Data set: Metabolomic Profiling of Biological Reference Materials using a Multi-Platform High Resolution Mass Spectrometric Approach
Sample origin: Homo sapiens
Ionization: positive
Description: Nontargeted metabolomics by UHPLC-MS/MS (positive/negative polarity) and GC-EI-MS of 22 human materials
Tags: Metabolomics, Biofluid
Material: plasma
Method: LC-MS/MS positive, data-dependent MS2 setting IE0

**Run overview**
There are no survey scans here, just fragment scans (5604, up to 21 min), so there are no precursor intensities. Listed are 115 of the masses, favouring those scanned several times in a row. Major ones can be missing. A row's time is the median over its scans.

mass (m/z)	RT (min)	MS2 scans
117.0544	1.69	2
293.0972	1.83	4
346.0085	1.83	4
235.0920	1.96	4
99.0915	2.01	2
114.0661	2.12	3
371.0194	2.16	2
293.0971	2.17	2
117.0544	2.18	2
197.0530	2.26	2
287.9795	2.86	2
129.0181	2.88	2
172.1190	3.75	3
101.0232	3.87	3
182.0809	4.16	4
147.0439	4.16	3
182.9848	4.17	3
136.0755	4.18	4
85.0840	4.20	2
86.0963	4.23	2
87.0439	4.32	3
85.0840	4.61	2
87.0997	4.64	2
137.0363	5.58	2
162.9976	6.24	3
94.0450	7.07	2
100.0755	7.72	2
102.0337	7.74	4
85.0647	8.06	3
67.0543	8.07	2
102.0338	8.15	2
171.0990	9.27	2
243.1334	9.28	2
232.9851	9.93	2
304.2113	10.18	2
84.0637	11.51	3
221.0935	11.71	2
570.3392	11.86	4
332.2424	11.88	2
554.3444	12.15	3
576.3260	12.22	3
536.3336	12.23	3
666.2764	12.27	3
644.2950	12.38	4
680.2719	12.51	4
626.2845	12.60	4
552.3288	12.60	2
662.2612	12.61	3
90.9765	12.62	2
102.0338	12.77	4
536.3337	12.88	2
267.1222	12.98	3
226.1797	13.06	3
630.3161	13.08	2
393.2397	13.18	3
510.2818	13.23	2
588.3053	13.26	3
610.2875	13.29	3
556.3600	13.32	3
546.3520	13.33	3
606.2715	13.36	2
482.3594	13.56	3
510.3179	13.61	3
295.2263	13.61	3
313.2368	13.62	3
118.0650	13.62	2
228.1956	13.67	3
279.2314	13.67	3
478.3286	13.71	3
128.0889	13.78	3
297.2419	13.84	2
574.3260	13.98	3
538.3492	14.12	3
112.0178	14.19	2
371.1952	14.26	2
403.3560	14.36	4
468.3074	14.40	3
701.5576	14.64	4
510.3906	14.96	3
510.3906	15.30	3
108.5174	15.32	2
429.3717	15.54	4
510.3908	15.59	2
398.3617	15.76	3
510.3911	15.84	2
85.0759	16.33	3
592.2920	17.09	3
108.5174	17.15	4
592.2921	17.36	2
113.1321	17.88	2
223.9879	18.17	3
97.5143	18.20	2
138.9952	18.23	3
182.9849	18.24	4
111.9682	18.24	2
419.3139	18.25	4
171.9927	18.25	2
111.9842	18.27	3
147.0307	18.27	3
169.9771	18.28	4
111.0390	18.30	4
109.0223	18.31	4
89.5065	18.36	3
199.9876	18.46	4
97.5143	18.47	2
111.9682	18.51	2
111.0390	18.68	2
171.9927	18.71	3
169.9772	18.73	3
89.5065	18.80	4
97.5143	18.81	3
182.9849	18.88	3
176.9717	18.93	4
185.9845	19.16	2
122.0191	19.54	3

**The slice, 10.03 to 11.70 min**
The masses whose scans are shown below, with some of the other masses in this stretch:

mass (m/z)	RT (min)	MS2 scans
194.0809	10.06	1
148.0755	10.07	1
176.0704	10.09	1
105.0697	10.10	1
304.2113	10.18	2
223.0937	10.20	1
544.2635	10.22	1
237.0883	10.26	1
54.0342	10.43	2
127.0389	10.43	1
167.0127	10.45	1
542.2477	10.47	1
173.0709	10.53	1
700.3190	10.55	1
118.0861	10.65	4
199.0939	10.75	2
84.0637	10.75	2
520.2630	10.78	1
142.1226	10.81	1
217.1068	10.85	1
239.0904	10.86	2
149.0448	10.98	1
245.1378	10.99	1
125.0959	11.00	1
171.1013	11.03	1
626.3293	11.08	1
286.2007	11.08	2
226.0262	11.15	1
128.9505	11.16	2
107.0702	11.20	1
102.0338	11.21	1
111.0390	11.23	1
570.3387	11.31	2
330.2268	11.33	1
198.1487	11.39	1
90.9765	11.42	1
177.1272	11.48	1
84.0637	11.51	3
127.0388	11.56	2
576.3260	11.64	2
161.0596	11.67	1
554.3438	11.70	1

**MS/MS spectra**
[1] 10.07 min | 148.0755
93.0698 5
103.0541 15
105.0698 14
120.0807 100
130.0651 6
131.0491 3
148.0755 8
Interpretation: Ion formula C9H10NO+; adduct and structure open.
Annotated peaks: 93.0698: C7H9+ (loss of C2HNO) | 103.0541: C8H7+ (loss of CH3NO) | 105.0698: C8H9+ (loss of HNCO) | 120.0807: C8H10N+ (loss of CO) | 130.0651: C9H8N+ (loss of H2O) | 148.0755: C9H10NO+ precursor

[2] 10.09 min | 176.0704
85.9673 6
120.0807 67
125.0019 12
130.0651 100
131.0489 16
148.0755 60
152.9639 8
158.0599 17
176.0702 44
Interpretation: Likely formula C10H9NO2 ([M+H]+, ion C10H10NO2+).
Annotated peaks: 120.0807: C8H10N+ (loss of C2O2) | 130.0651: C9H8N+ (loss of CH2O2) | 131.0489: C9H7O+ (loss of CH3NO) | 148.0755: C9H10NO+ (loss of CO) | 158.0599: C10H8NO+ (loss of H2O) | 176.0702: C10H10NO2+ precursor

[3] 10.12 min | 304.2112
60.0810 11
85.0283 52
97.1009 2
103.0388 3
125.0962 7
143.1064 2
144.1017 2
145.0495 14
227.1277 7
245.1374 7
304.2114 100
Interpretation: acylcarnitine; CAR 8:0;O; C15H29NO5; [M+H]+. The places of the oxygens and of any double bond are not determined.
Annotated peaks: 60.0810: C3H10N+ | 85.0283: C4H5O2+ | 97.1009: C7H13+ | 103.0388: C4H7O3+ | 125.0962: C8H13O+ | 143.1064: C8H15O2+ | 144.1017: C7H14NO2+ | 145.0495: C6H9O4+ | 227.1277: C12H19O4+ | 245.1374: C12H21O5+ (loss of C3H9N) | 304.2114: C15H30NO5+ precursor

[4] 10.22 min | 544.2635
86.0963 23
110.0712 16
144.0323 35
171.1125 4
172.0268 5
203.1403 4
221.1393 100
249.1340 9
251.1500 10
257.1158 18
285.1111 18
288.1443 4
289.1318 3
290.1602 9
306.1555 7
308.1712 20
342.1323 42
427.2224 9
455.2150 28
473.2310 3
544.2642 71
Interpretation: Small ions: 110.0712 C5H8N3+, 86.0963 C5H12N+. Possible markers: 110.0712 (histidine immonium), 86.0963 (leucine or isoleucine immonium).

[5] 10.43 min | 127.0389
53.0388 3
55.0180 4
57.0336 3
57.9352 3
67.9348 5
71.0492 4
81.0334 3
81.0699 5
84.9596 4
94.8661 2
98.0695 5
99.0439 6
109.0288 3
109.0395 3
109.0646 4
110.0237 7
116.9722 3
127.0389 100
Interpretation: Ion formula C6H7O3+; adduct and structure open.

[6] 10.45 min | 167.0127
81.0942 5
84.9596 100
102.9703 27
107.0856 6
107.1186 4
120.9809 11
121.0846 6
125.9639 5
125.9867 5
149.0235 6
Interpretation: Likely inorganic or metal-containing ion. A better scan would help confirm this.

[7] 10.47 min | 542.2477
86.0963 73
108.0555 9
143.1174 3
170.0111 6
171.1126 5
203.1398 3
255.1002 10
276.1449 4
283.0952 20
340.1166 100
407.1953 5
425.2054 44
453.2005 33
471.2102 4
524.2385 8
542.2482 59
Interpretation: Ranked ion formulas (unconfirmed): C28H36N3O8+, score 0.11. Small ions: 108.0555 C5H6N3+, 86.0963 C5H12N+. Possible markers: 86.0963 (leucine or isoleucine immonium).

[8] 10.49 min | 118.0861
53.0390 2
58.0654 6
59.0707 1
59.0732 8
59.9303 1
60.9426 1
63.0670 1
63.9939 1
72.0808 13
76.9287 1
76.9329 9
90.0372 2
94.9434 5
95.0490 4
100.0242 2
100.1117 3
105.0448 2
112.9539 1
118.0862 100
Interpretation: Ion formula C5H12NO2+; adduct and structure open.

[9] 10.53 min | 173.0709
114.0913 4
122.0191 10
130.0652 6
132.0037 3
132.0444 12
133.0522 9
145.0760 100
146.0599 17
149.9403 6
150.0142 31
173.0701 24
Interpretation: Ion formula C10H9N2O+; adduct and structure open.
Annotated peaks: 130.0652: C9H8N+ (loss of HNCO) | 132.0444: C8H6NO+ (loss of C2H3N) | 145.0760: C9H9N2+ (loss of CO) | 146.0599: C9H8NO+ (loss of HCN) | 173.0701: C10H9N2O+ precursor

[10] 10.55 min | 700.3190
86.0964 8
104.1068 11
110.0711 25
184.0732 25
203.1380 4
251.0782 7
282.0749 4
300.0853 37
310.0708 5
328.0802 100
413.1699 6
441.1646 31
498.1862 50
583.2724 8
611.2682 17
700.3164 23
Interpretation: Small ions: 110.0711 C5H8N3+, 104.1068 C5H14NO+, 86.0964 C5H12N+. Possible markers: 110.0711 (histidine immonium).

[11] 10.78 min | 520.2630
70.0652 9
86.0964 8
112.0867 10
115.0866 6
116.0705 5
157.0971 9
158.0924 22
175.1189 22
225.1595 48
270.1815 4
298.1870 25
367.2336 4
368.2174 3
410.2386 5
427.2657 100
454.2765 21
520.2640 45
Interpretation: Small ions: 158.0924 C6H12N3O2+, 157.0971 C7H13N2O2+, 116.0705 C5H10NO2+, 115.0866 C5H11N2O+, 112.0867 C5H10N3+, 86.0964 C5H12N+, 70.0652 C4H8N+.

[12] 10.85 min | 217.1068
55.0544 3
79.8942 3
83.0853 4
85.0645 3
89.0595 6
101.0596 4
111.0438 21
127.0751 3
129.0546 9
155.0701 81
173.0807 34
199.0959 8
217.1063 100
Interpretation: Ion formula C10H17O5+; adduct and structure open.
Annotated peaks: 83.0853: C6H11+ | 89.0595: C4H9O2+ | 101.0596: C5H9O2+ | 111.0438: C6H7O2+ | 129.0546: C6H9O3+ (loss of C4H8O2) | 155.0701: C8H11O3+ (loss of C2H6O2) | 173.0807: C8H13O4+ (loss of C2H4O) | 199.0959: C10H15O4+ (loss of H2O) | 217.1063: C10H17O5+ precursor

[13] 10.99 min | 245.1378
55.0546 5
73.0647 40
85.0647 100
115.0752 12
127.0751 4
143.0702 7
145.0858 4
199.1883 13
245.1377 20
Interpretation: Ion formula C12H21O5+; adduct and structure open.
Annotated peaks: 55.0546: C4H7+ | 73.0647: C4H9O+ | 85.0647: C5H9O+ | 115.0752: C6H11O2+ | 143.0702: C7H11O3+ | 245.1377: C12H21O5+ precursor

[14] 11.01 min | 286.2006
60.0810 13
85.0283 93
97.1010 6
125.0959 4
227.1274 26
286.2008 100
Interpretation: Ion formula C15H28NO4+; adduct and structure open.
Annotated peaks: 60.0810: C3H10N+ | 85.0283: C4H5O2+ | 97.1010: C7H13+ | 227.1274: C12H19O4+ (loss of C3H9N) | 286.2008: C15H28NO4+ precursor

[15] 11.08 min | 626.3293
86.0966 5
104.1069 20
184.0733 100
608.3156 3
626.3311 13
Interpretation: Likely formula C28H52NO12P ([M+H]+, ion C28H53NO12P+).
Annotated peaks: 86.0966: C5H12N+ | 104.1069: C5H14NO+ | 184.0733: C5H15NO4P+ | 626.3311: C28H53NO12P+ precursor

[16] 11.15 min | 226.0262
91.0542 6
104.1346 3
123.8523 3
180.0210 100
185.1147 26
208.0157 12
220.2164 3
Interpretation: Likely formula C10H8ClNO3 ([M+H]+, ion C10H9ClNO3+).
Annotated peaks: 91.0542: C7H7+ | 180.0210: C9H7ClNO+ (loss of CH2O2) | 208.0157: C10H7ClNO2+ (loss of H2O)
Candidates for C10H8ClNO3 [M+H]+, with the chance of each: 0.11 2-(5-chloro-2-oxo-1,3-dihydroindol-3-yl)acetic acid, O=C(O)CC1C(=O)Nc2ccc(Cl)cc21 | 0.09 O=C(O)C1CC(c2ccccc2Cl)=NO1 | 0.03 2-(6-chloro-2-oxo-1,3-dihydroindol-3-yl)acetic acid, O=C(O)CC1C(=O)Nc2cc(Cl)ccc21 | 0.77 not listed

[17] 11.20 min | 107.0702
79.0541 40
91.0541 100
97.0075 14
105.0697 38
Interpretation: Likely formula C4H10O3 ([M+H]+, ion C4H11O3+). Much of the strong signal is not assigned to this ion.

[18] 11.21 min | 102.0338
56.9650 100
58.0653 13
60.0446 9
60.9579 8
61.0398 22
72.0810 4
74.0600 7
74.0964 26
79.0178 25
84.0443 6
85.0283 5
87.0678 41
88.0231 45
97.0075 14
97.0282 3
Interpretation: No confident match or formula.

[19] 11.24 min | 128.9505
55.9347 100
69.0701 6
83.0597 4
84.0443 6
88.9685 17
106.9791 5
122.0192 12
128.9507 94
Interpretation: Likely inorganic or metal-containing ion.

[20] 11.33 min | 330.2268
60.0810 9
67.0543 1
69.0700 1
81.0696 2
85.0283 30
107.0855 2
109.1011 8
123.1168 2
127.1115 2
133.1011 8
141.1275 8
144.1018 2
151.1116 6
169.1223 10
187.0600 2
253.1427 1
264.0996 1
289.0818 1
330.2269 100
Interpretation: Lipid: CAR 10:1;O (C17H31NO5, [M+H]+). Only the carbons, unsaturation and extra oxygens of the chain are known.
Annotated peaks: 60.0810: C3H10N+ | 67.0543: C5H7+ | 81.0696: C6H9+ | 85.0283: C4H5O2+ | 107.0855: C8H11+ | 109.1011: C8H13+ | 123.1168: C9H15+ | 127.1115: C8H15O+ | 133.1011: C10H13+ | 141.1275: C9H17O+ | 144.1018: C7H14NO2+ | 151.1116: C10H15O+ | 169.1223: C10H17O2+ | 187.0600: C8H11O5+ | 253.1427: C14H21O4+ | 330.2269: C17H32NO5+ precursor

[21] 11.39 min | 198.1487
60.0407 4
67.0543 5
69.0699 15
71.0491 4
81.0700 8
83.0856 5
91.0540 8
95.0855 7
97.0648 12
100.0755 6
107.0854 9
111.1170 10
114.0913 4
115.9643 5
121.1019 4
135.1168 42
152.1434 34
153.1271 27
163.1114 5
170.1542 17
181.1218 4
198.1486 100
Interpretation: Ion formula C11H20NO2+; adduct and structure open.
Annotated peaks: 67.0543: C5H7+ | 69.0699: C5H9+ | 71.0491: C4H7O+ | 81.0700: C6H9+ | 83.0856: C6H11+ | 91.0540: C7H7+ | 95.0855: C7H11+ | 97.0648: C6H9O+ | 100.0755: C5H10NO+ (loss of C6H10O) | 107.0854: C8H11+ (loss of C3H9NO2) | 111.1170: C8H15+ (loss of C3H5NO2) | 114.0913: C6H12NO+ (loss of C5H8O) | 121.1019: C9H13+ (loss of C2H7NO2) | 135.1168: C10H15+ (loss of CH5NO2) | 152.1434: C10H18N+ (loss of CH2O2) | 153.1271: C10H17O+ (loss of CH3NO) | 163.1114: C11H15O+ (loss of H2O + NH3) | 170.1542: C10H20NO+ (loss of CO) | 181.1218: C11H17O2+ (loss of NH3) | 198.1486: C11H20NO2+ precursor
Candidates for C11H19NO2 [M+H]+, with the chance of each: 0.11 azacyclododecane-2,12-dione, O=C1CCCCCCCCCC(=O)N1 | 0.89 not listed

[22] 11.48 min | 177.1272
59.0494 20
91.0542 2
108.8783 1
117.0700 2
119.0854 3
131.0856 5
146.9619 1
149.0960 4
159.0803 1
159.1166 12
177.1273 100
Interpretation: Ion formula C12H17O+; adduct and structure open.
Annotated peaks: 59.0494: C3H7O+ | 91.0542: C7H7+ (loss of C5H10O) | 117.0700: C9H9+ (loss of C3H8O) | 119.0854: C9H11+ (loss of C3H6O) | 131.0856: C10H11+ (loss of C2H6O) | 149.0960: C10H13O+ (loss of C2H4) | 159.1166: C12H15+ (loss of H2O) | 177.1273: C12H17O+ precursor

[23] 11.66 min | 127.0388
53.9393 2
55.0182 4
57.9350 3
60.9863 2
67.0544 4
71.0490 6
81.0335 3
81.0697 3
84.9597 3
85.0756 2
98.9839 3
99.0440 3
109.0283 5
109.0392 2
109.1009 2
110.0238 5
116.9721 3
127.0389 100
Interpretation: Ion formula C6H7O3+; adduct and structure open.

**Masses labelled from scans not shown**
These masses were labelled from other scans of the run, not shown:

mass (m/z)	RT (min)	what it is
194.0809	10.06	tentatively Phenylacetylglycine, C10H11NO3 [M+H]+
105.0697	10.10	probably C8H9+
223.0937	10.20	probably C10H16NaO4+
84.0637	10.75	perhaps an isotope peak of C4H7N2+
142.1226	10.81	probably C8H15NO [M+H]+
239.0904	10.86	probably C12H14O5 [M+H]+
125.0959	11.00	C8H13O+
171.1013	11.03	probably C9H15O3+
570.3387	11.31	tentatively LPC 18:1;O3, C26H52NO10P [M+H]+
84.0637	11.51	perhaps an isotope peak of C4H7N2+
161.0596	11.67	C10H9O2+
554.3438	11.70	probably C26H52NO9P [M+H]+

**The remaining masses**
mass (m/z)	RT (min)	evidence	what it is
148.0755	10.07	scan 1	C9H10NO+
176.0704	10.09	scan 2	probably C10H9NO2 [M+H]+
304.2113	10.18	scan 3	CAR 8:0;O, C15H29NO5 [M+H]+
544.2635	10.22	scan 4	unlabelled
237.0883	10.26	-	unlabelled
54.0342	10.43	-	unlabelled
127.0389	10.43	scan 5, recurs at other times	probably C6H7O3+ (perhaps background, or a peak's tail)
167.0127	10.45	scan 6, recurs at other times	probably an inorganic or metal-containing ion (perhaps background, or a peak's tail)
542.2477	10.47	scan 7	unlabelled
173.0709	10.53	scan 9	C10H9N2O+
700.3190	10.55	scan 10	unlabelled
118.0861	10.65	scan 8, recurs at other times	probably C5H12NO2+ (perhaps background, or a peak's tail)
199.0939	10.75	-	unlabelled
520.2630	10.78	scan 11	unlabelled
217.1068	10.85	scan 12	C10H17O5+
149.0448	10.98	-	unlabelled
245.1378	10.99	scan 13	C12H21O5+
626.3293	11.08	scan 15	probably C28H52NO12P [M+H]+
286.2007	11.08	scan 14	C15H28NO4+
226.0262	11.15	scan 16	probably C10H8ClNO3 [M+H]+
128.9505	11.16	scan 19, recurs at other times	probably an inorganic or metal-containing ion (perhaps background, or a peak's tail)
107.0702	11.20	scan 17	probably C4H10O3 [M+H]+ (the spectrum may be mixed)
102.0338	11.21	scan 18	unlabelled
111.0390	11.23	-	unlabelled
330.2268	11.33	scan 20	CAR 10:1;O, C17H31NO5 [M+H]+
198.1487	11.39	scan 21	C11H20NO2+
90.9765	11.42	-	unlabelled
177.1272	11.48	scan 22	C12H17O+
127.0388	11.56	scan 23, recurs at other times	probably C6H7O3+ (perhaps background, or a peak's tail)
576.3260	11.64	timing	probably [M+Na]+ of the molecule that gives 554.3438 (C26H52NO9P)

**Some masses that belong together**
- At 11.70 min, 2 masses probably come from one molecule, C26H52NO9P: 554.3438 [M+H]+ and 576.3260 [M+Na]+.